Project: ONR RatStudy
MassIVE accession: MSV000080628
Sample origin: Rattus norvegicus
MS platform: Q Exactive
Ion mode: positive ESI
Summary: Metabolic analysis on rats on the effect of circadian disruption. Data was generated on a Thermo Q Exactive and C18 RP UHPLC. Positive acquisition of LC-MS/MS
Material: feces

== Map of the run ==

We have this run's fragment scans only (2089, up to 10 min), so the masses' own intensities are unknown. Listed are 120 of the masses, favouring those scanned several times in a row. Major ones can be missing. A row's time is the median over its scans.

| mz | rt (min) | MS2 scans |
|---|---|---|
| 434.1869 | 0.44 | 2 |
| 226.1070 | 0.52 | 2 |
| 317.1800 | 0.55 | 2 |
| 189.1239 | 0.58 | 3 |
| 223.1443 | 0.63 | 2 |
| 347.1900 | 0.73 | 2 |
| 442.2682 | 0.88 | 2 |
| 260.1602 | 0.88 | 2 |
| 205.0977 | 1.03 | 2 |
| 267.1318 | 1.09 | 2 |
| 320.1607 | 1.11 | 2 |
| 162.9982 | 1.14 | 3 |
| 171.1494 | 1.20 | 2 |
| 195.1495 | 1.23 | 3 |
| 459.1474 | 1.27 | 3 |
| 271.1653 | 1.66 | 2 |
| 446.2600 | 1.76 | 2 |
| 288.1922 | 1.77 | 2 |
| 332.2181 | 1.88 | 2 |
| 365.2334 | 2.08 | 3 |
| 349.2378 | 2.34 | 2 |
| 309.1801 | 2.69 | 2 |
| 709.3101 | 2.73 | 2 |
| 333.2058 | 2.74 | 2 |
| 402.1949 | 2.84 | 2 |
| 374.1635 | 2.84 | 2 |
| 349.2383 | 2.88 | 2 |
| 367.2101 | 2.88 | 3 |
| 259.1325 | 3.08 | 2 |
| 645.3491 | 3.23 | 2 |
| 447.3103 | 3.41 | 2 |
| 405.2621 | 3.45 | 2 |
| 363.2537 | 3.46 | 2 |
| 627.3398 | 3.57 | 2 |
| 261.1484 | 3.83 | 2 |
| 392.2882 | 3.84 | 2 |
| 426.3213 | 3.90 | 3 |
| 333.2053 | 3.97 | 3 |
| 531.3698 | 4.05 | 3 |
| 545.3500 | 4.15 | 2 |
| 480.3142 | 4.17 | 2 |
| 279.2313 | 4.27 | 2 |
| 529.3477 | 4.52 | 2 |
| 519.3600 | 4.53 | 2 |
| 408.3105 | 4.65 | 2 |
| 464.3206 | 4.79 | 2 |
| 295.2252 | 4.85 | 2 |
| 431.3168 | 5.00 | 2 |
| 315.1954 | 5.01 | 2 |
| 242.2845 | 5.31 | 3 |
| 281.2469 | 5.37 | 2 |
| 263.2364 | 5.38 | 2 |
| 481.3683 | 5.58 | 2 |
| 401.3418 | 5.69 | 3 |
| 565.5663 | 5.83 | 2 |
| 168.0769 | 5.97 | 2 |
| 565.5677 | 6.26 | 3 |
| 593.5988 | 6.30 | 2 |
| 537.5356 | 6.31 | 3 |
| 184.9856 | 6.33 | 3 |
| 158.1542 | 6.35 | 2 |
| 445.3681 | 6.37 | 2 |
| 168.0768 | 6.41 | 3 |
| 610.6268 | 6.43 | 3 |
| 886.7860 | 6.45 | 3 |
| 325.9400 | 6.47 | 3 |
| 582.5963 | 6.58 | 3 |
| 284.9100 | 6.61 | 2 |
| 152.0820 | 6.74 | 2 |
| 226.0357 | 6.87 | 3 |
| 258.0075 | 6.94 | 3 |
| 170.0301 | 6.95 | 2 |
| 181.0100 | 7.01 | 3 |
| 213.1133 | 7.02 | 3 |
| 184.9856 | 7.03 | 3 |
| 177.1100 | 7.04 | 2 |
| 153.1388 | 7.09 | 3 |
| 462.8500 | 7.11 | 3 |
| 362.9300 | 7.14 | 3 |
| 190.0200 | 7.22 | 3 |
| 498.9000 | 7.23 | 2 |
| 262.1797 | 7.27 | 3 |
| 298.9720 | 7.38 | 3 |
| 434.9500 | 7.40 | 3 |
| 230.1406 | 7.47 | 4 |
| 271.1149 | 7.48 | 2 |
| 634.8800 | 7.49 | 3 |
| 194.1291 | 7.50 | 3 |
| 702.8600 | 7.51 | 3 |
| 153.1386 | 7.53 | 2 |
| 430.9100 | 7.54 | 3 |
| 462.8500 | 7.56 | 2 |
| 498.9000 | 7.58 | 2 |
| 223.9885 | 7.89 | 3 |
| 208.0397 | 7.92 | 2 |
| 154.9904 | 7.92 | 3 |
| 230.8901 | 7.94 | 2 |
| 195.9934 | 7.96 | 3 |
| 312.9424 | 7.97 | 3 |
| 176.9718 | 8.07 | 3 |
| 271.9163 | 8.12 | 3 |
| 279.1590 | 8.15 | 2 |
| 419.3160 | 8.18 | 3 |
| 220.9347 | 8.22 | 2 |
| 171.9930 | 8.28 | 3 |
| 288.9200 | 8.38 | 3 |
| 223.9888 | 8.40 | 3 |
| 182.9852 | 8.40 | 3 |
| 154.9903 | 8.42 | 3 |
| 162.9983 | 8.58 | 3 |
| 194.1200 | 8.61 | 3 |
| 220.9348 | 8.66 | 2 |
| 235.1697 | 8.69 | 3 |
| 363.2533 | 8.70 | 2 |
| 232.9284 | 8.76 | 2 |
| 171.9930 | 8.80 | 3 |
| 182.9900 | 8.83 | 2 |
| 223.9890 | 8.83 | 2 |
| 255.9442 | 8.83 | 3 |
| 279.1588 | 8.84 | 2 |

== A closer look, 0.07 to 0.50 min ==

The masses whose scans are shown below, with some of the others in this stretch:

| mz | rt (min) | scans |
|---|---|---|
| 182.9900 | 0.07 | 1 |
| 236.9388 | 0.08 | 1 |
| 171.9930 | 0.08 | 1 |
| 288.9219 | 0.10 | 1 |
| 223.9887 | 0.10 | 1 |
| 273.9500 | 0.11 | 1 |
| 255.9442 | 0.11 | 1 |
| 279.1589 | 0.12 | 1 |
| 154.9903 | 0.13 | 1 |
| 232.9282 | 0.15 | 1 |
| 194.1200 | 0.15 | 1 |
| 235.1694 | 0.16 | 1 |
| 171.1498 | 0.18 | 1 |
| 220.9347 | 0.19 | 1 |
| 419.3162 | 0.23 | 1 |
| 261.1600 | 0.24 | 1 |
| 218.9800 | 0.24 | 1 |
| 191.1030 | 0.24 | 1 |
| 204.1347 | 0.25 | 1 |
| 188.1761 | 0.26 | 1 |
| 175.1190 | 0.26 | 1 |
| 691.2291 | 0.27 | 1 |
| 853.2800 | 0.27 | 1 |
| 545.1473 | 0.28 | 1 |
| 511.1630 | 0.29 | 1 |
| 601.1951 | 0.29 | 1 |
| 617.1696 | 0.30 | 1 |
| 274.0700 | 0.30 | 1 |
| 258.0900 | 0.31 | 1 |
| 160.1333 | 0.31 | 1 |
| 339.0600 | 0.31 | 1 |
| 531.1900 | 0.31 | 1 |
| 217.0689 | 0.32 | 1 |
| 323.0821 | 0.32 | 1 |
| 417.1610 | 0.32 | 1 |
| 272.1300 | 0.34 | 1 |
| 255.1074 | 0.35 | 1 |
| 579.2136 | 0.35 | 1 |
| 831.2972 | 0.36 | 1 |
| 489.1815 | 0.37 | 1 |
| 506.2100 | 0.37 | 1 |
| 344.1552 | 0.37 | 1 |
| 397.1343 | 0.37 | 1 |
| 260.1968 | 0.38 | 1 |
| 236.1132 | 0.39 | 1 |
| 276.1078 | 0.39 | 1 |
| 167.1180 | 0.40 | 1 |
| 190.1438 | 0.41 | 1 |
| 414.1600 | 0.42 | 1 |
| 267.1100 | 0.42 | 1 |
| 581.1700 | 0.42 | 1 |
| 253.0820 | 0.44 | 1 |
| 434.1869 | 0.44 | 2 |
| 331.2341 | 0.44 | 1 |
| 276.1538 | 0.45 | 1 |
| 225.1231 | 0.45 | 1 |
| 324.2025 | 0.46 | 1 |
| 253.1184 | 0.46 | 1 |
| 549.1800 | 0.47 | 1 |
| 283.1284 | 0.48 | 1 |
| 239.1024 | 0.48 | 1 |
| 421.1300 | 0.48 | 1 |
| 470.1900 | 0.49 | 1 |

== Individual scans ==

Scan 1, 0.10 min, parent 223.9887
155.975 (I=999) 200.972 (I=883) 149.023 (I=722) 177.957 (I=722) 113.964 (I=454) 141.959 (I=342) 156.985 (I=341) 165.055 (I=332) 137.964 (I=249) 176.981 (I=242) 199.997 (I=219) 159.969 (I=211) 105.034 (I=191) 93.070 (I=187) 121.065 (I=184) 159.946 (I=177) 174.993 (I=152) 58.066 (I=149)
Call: Reads as inorganic or metal-containing ion. (p = 0.80)

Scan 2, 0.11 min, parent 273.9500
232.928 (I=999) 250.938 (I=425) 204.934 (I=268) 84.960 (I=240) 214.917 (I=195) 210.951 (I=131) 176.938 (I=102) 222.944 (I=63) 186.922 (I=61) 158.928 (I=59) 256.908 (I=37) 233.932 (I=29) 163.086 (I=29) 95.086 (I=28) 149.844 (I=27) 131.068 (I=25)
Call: Reads as inorganic or metal-containing ion. (p = 0.80)

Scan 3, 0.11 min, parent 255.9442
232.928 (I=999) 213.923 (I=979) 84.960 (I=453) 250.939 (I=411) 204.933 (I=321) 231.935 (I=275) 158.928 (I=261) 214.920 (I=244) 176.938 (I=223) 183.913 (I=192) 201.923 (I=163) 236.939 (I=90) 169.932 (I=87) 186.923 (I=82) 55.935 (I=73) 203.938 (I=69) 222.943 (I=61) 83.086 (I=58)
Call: Reads as inorganic or metal-containing ion. (p = 0.80)

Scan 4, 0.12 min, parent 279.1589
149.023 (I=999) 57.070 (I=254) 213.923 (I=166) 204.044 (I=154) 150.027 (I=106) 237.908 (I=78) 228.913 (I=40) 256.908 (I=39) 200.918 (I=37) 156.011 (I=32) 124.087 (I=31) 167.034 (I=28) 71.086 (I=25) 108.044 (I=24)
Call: C16H23O4+; most likely C16H22O4 as [M+H]+. No structure assigned. A better scan would help confirm this. (p = 0.81).
Ranked candidates for C16H22O4 [M+H]+:
- Octyl hydrogen phthalate, CCCCCCCCOC(=O)c1ccccc1C(=O)O: 23%
- Diisobutyl phthalate, CC(C)COC(=O)c1ccccc1C(=O)OCC(C)C: 9%
- Dibutyl phthalate, CCCCOC(=O)c1ccccc1C(=O)OCCCC: 4%
- 2-Methyl butyl propyl phthalate, CCCOC(=O)c1ccccc1C(=O)OCC(C)CC: 4%
- something else: 60%
Peak assignments:
- 149.023 C8H5O3+
- 57.070 C4H9+

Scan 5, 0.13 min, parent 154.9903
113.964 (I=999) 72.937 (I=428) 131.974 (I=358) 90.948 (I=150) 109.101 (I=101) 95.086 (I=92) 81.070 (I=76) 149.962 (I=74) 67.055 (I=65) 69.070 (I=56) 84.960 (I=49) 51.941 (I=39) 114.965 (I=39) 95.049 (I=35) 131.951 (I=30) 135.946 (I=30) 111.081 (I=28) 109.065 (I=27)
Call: Reads as inorganic or metal-containing ion. (p = 0.80)

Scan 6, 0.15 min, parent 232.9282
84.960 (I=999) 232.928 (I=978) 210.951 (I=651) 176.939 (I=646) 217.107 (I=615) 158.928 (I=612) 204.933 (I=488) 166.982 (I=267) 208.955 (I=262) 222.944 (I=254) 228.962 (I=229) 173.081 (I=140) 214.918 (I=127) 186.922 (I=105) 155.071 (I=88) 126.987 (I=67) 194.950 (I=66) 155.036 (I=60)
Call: Reads as inorganic or metal-containing ion. (p = 0.80)

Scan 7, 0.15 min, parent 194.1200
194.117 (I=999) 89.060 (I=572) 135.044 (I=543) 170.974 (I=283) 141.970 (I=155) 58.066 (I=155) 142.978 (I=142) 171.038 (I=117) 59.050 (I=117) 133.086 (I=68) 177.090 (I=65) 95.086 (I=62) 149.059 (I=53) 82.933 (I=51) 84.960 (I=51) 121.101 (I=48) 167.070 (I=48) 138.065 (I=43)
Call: C11H16NO2+; most likely C11H15NO2 as [M+H]+. No structure assigned. (p = 0.87).
Peak assignments:
- 194.117 C11H16NO2+ (precursor)
- 177.090 C11H13O2+ loss of NH3
- 149.059 C9H9O2+ loss of C2H7N
- 135.044 C8H7O2+ loss of C3H9N
- 121.101 C9H13+ loss of C2H3NO2
- 95.086 C7H11+ loss of C4H5NO2
- 59.050 C3H7O+
- 58.066 C3H8N+

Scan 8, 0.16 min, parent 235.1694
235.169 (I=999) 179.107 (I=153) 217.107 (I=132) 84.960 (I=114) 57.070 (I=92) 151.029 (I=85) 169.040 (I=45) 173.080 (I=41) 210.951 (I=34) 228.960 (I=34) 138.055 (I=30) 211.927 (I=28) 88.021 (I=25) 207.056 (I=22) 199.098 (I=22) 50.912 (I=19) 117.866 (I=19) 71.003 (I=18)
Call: [M+H]+ of C15H22O2; best candidate, uncertain: 3,5-Ditert-butyl-4-hydroxybenzaldehyde, CC(C)(C)c1cc(C=O)cc(C(C)(C)C)c1O.

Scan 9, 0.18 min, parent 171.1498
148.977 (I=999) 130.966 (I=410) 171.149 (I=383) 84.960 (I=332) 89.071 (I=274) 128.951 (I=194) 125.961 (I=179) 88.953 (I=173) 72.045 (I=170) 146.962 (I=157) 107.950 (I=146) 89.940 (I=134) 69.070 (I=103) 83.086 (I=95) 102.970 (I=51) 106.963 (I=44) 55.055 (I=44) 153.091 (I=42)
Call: Ion formula probably C9H19N2O+. Some main peaks are unassigned, so the spectrum may be mixed.

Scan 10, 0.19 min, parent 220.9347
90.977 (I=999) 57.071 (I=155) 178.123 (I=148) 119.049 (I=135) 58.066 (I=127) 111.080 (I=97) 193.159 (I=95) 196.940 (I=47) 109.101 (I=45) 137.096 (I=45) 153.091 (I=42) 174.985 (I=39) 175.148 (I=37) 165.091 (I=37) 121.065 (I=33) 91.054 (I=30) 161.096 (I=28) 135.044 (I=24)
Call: Reads as inorganic or metal-containing ion. A better scan would help confirm this. (p = 0.75)

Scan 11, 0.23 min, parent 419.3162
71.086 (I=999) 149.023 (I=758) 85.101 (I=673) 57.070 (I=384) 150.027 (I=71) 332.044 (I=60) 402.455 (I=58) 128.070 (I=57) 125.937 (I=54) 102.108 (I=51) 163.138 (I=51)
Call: C26H43O4+; most likely C26H42O4 as [M+H]+. No structure assigned. (p = 0.97).
Peak assignments:
- 149.023 C8H5O3+
- 85.101 C6H13+
- 71.086 C5H11+
- 57.070 C4H9+

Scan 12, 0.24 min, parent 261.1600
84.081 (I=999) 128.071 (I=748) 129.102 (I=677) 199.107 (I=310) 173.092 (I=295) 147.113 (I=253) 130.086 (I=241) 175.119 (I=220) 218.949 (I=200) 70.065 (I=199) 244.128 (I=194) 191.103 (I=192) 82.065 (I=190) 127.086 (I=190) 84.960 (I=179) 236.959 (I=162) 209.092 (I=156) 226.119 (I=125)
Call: By mass alone: 84.081 C5H10N+, 82.065 C5H8N+, 70.065 C4H8N+. Possible markers: 84.081 (lysine or pipecolate immonium), 70.065 (proline immonium). Formula candidates: C15H21N2O2+ 0.20. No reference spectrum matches.

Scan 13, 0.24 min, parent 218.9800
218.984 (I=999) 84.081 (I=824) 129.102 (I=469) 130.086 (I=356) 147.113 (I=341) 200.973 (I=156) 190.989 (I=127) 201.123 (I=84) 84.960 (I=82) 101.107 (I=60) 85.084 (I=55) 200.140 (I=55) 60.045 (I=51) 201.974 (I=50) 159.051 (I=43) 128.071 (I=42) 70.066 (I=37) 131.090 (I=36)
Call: Reads as inorganic or metal-containing ion. A better scan would help confirm this. (p = 0.78)

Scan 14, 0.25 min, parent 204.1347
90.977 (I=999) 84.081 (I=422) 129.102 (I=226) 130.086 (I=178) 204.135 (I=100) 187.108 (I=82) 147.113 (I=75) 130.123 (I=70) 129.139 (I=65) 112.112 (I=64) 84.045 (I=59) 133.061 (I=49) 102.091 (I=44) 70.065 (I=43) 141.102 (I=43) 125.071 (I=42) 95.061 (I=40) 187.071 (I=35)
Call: Ion formula C8H18N3O3+; adduct and structure open. A better scan would help confirm this.

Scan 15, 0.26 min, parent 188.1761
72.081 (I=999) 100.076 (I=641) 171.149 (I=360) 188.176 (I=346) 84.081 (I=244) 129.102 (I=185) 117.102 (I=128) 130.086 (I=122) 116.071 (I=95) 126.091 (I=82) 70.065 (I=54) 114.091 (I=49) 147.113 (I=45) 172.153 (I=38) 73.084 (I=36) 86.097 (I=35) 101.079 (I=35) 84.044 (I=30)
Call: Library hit: N1-Acetylspermidine; C9H21N3O; [M+H]+; N(CCCNCCCCN)C(C)=O.
Peak assignments:
- 188.176 C9H22N3O+ (precursor)
- 171.149 C9H19N2O+ loss of NH3
- 129.102 C6H13N2O+ (piece *CNCCCNC(C)=O)
- 117.102 C5H13N2O+ (piece *NCCCNC(C)=O)
- 114.091 C6H12NO+ loss of C3H10N2
- 100.076 C5H10NO+ (piece *CCCNC(C)=O)
- 86.097 C5H12N+
- 84.081 C5H10N+
- 84.044 C4H6NO+
- 72.081 C4H10N+ (piece *CCCCN)
- 70.065 C4H8N+

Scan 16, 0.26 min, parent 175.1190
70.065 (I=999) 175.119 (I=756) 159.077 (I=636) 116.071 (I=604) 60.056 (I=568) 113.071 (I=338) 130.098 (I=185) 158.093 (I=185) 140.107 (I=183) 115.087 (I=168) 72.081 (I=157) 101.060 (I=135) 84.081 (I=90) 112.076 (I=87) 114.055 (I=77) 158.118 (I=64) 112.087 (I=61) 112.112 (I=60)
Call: Ion formula C6H15N4O2+; adduct and structure open. (p = 1.00). Class: Carboxylic acids and derivatives.
Peak assignments:
- 175.119 C6H15N4O2+ (precursor)
- 158.093 C6H12N3O2+ loss of NH3
- 130.098 C5H12N3O+ loss of CH3NO
- 116.071 C5H10NO2+ loss of CH5N3
- 115.087 C5H11N2O+ loss of CH4N2O
- 114.055 C5H8NO2+ loss of CH7N3
- 113.071 C5H9N2O+ loss of CH6N2O
- 112.087 C5H10N3+ loss of CH5NO2
- 84.081 C5H10N+ loss of CH5N3O2
- 72.081 C4H10N+
- 70.065 C4H8N+

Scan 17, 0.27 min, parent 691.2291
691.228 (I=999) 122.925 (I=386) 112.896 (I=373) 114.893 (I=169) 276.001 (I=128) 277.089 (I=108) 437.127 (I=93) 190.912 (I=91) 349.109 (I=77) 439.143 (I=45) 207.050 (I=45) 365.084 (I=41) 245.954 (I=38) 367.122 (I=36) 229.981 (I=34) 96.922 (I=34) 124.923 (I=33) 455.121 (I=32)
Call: Ion formula probably C24H44NaO21+. A better scan would help confirm this.

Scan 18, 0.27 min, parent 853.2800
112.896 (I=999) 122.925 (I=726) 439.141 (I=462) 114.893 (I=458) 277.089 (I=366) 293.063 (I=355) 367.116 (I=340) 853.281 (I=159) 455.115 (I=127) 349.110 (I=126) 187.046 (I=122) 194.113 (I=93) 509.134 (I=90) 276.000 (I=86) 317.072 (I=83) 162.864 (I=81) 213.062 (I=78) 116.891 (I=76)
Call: Ion formula probably C30H54NaO26+. This ion alone may not settle the call. Some main peaks are unassigned, so the spectrum may be mixed.

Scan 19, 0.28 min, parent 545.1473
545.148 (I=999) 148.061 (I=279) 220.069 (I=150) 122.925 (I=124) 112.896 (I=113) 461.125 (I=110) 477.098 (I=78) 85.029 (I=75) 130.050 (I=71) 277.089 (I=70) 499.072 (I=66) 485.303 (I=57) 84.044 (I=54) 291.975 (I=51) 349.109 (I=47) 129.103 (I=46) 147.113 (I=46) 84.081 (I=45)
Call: By mass alone: 130.050 C5H8NO3+, 85.029 C4H5O2+, 84.081 C5H10N+, 84.044 C4H6NO+. Possible markers: 84.081 (lysine or pipecolate immonium), 84.044 (glutamate or glutamine fragment). No formula scored well. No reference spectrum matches.

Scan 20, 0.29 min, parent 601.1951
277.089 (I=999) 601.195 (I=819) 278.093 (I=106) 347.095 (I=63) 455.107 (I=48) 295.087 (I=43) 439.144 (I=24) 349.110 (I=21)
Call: C21H38NaO18+; most likely C21H38O18 as [M+Na]+. No structure assigned. (p = 0.82).
Peak assignments:
- 601.195 C21H38NaO18+ (precursor)
- 347.095 C12H20NaO10+
- 277.089 C9H18NaO8+

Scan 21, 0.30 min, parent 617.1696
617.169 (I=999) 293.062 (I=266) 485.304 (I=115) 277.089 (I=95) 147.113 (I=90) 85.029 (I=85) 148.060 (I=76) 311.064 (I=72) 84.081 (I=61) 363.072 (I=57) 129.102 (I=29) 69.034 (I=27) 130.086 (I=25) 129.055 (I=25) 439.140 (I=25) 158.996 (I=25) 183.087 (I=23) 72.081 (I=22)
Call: Appears at about the same time as scan 20, and together they fit one molecule, C21H38O18, as [M+Na]+ there and [M+K]+ here. Going by this scan only: Neutral losses: C12H20O10 to 293.062. By mass alone: 85.029 C4H5O2+, 84.081 C5H10N+, 72.081 C4H10N+. Possible markers: 84.081 (lysine or pipecolate immonium). No formula scored well. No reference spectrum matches.

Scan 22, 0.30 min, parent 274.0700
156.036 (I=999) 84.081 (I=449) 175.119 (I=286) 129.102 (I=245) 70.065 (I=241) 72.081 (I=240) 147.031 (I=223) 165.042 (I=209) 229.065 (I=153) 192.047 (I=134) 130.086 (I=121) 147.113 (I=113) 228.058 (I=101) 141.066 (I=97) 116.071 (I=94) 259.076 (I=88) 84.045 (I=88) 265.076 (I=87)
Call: By mass alone: 116.071 C5H10NO2+, 84.081 C5H10N+, 84.045 C4H6NO+, 72.081 C4H10N+, 70.065 C4H8N+. Possible markers: 84.081 (lysine or pipecolate immonium), 70.065 (proline immonium). No formula scored well. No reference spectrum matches.

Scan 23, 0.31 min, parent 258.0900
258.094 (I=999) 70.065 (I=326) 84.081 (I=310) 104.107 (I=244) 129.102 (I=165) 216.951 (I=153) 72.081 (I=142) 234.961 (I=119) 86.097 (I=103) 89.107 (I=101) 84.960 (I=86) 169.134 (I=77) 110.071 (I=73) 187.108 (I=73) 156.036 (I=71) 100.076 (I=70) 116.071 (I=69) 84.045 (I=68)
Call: By mass alone: 116.071 C5H10NO2+, 104.107 C5H14NO+, 89.107 C4H13N2+, 86.097 C5H12N+, 84.081 C5H10N+, 84.045 C4H6NO+, 72.081 C4H10N+, 70.065 C4H8N+. Possible markers: 104.107 (choline), 86.097 (leucine or isoleucine immonium), 84.081 (lysine or pipecolate immonium). Formula candidates: C10H16N3O3S+ 0.20. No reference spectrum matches.

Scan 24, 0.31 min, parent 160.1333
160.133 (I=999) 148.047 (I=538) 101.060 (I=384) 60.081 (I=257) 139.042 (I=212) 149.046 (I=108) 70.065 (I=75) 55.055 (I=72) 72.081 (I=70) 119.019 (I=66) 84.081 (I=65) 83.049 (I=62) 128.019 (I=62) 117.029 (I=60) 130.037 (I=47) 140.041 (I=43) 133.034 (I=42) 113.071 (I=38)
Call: Ion formula probably C8H18NO2+. A better scan would help confirm this.

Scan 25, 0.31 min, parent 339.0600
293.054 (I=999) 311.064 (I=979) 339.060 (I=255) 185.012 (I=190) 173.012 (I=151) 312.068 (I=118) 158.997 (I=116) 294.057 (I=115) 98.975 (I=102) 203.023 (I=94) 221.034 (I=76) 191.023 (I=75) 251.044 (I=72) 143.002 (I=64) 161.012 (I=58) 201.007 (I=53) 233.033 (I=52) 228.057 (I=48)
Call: Reads as metal adduct ion. (p = 0.72)

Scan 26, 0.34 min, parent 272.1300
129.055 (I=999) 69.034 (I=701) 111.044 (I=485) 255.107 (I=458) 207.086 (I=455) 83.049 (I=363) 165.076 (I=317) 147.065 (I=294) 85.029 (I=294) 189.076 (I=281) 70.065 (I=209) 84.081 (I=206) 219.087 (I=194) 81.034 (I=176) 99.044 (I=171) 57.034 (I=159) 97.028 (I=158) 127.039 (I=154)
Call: By mass alone: 85.029 C4H5O2+, 84.081 C5H10N+, 70.065 C4H8N+, 57.034 C3H5O+. Possible markers: 84.081 (lysine or pipecolate immonium), 70.065 (proline immonium). Formula candidates: C16H18NO3+ 0.13. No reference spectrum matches.

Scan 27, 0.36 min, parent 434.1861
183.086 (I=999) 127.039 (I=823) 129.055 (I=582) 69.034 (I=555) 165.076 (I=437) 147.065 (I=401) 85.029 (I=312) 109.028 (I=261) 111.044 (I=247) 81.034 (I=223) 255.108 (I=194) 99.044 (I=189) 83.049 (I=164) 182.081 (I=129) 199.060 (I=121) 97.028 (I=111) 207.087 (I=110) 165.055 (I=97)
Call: C15H32NO13+; most likely C15H28O13 as [M+NH4]+. No structure assigned. (p = 0.98).
Peak assignments:
- 255.108 C9H19O8+
- 207.087 C8H15O6+
- 199.060 C9H11O5+
- 183.086 C6H15O6+
- 182.081 C9H12NO3+
- 165.076 C6H13O5+
- 165.055 C9H9O3+
- 147.065 C6H11O4+
- 129.055 C6H9O3+
- 127.039 C6H7O3+
- 111.044 C6H7O2+
- 109.028 C6H5O2+
- 99.044 C5H7O2+
- 97.028 C5H5O2+
- 85.029 C4H5O2+
- 83.049 C5H7O+
- 81.034 C5H5O+
- 69.034 C4H5O+

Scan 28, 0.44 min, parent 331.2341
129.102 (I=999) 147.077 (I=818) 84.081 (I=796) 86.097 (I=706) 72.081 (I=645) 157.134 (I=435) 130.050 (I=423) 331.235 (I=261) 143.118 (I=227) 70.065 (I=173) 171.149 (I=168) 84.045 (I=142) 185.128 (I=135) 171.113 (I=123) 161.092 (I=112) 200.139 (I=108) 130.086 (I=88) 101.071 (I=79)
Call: Level 3: related to the [M+H]+ ion of Lysyl-Isoleucine, CCC(C)C(NC(=O)C(N)CCCCN)C(=O)O, with +C3H5NO (+71.0371 Da). That gives C15H30N4O4 ([M+H]+). The link is tentative.
Peak assignments:
- 331.235 C15H31N4O4+ (precursor)
- 200.139 C9H18N3O2+
- 171.113 C8H15N2O2+
- 157.134 C8H17N2O+
- 147.077 C5H11N2O3+
- 143.118 C7H15N2O+
- 130.086 C6H12NO2+
- 130.050 C5H8NO3+
- 129.102 C6H13N2O+
- 101.071 C4H9N2O+
- 86.097 C5H12N+
- 84.081 C5H10N+
- 84.045 C4H6NO+
- 72.081 C4H10N+
- 70.065 C4H8N+

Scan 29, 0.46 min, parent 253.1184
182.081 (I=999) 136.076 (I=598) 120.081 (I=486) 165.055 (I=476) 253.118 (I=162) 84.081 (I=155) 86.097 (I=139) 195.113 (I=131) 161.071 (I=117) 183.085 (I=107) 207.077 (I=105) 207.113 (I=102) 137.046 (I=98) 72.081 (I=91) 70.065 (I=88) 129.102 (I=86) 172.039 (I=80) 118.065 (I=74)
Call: C12H17N2O4+; most likely C12H16N2O4 as [M+H]+. No structure assigned. (p = 0.88).
Peak assignments:
- 253.118 C12H17N2O4+ (precursor)
- 207.113 C11H15N2O2+ loss of CH2O2
- 207.077 C10H11N2O3+ loss of C2H6O
- 195.113 C10H15N2O2+ loss of C2H2O2
- 182.081 C9H12NO3+ loss of C3H5NO
- 172.039 C10H6NO2+
- 165.055 C9H9O3+ loss of C3H8N2O
- 161.071 C9H9N2O+ loss of C3H8O3
- 136.076 C8H10NO+
- 129.102 C6H13N2O+
- 120.081 C8H10N+
- 118.065 C8H8N+
- 86.097 C5H12N+
- 84.081 C5H10N+
- 72.081 C4H10N+
- 70.065 C4H8N+

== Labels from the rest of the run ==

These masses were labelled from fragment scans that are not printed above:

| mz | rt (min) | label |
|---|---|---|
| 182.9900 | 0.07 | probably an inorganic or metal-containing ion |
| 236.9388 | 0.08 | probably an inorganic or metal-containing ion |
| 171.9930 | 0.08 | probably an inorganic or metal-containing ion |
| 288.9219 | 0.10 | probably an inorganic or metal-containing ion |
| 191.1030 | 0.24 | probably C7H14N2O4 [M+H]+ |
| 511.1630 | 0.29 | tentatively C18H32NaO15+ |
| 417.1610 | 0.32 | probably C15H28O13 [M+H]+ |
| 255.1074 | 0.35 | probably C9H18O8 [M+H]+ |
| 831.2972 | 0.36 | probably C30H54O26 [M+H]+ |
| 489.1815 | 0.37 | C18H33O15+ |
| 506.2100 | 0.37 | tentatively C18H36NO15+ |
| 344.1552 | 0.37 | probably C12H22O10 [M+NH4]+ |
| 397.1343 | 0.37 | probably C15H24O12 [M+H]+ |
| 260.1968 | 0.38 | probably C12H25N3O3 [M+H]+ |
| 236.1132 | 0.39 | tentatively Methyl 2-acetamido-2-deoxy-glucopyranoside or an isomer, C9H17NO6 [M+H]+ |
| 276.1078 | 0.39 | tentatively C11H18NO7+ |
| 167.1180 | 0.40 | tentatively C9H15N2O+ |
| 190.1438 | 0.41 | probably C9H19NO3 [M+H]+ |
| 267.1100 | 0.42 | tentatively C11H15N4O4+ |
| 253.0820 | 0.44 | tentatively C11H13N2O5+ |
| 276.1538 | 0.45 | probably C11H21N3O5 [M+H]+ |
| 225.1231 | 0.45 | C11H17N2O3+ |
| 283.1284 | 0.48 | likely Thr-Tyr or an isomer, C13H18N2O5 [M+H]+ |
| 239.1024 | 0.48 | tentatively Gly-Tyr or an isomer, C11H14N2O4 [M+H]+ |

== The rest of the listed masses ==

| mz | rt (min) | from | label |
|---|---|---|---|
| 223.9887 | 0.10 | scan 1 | probably an inorganic or metal-containing ion |
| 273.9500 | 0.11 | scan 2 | probably an inorganic or metal-containing ion |
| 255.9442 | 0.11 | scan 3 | probably an inorganic or metal-containing ion |
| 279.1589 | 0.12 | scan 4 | probably C16H22O4 [M+H]+ |
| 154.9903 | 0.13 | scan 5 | probably an inorganic or metal-containing ion |
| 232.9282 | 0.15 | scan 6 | probably an inorganic or metal-containing ion |
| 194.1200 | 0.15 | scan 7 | probably C11H15NO2 [M+H]+ |
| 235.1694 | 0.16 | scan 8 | tentatively 3,5-Ditert-butyl-4-hydroxybenzaldehyde, C15H22O2 [M+H]+, usually a lab contaminant |
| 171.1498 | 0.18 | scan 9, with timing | probably [M+H-NH3]+ of the molecule that gives 188.1761 (putatively N1-Acetylspermidine) |
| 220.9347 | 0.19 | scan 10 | probably an inorganic or metal-containing ion |
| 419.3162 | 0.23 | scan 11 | probably C26H42O4 [M+H]+ |
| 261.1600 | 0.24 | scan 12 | not assigned |
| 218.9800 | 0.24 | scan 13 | probably an inorganic or metal-containing ion |
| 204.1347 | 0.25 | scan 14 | probably C8H18N3O3+ |
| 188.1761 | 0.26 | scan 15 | putatively N1-Acetylspermidine, C9H21N3O [M+H]+ |
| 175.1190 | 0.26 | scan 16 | C6H15N4O2+ |
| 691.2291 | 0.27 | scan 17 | tentatively C24H44NaO21+ |
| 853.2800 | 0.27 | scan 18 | tentatively C30H54NaO26+ (the spectrum may be mixed) |
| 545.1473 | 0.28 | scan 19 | not assigned |
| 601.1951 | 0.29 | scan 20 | probably C21H38O18 [M+Na]+ |
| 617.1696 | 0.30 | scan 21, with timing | probably [M+K]+ of the molecule that gives 601.1951 (C21H38O18) |
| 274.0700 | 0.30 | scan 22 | not assigned |
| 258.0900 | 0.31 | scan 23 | not assigned |
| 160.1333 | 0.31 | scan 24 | tentatively C8H18NO2+ |
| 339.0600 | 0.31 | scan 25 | probably a metal adduct ion |
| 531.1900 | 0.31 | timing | probably [2M+Na]+ of the molecule that gives 255.1074 (C9H18O8) |
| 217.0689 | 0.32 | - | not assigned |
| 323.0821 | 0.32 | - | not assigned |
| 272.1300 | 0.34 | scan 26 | not assigned |
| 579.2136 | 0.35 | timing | probably [M+H]+ of the molecule that gives 601.1951 (C21H38O18) |
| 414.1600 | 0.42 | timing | probably [M+NH4]+ of the molecule that gives 397.1343 (C15H24O12) |
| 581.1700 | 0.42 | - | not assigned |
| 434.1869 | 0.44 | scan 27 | probably C15H28O13 [M+NH4]+ |
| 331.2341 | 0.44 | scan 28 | probably C15H30N4O4 [M+H]+ |
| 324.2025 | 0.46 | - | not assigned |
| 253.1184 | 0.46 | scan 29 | probably C12H16N2O4 [M+H]+ |
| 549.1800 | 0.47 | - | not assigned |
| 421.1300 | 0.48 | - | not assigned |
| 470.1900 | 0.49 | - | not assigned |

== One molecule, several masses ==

- At 0.26 min, 2 masses probably come from one molecule, putatively N1-Acetylspermidine (C9H21N3O): 188.1761 [M+H]+ and 171.1498 [M+H-NH3]+.
- At 0.29 min, 3 masses probably come from one molecule, C21H38O18: 601.1951 [M+Na]+, 579.2136 [M+H]+ and 617.1696 [M+K]+.
- At 0.35 min, 2 masses probably come from one molecule, C9H18O8: 255.1074 [M+H]+ and 531.1900 [2M+Na]+.
- At 0.37 min, 2 masses probably come from one molecule, C15H24O12: 397.1343 [M+H]+ and 414.1600 [M+NH4]+.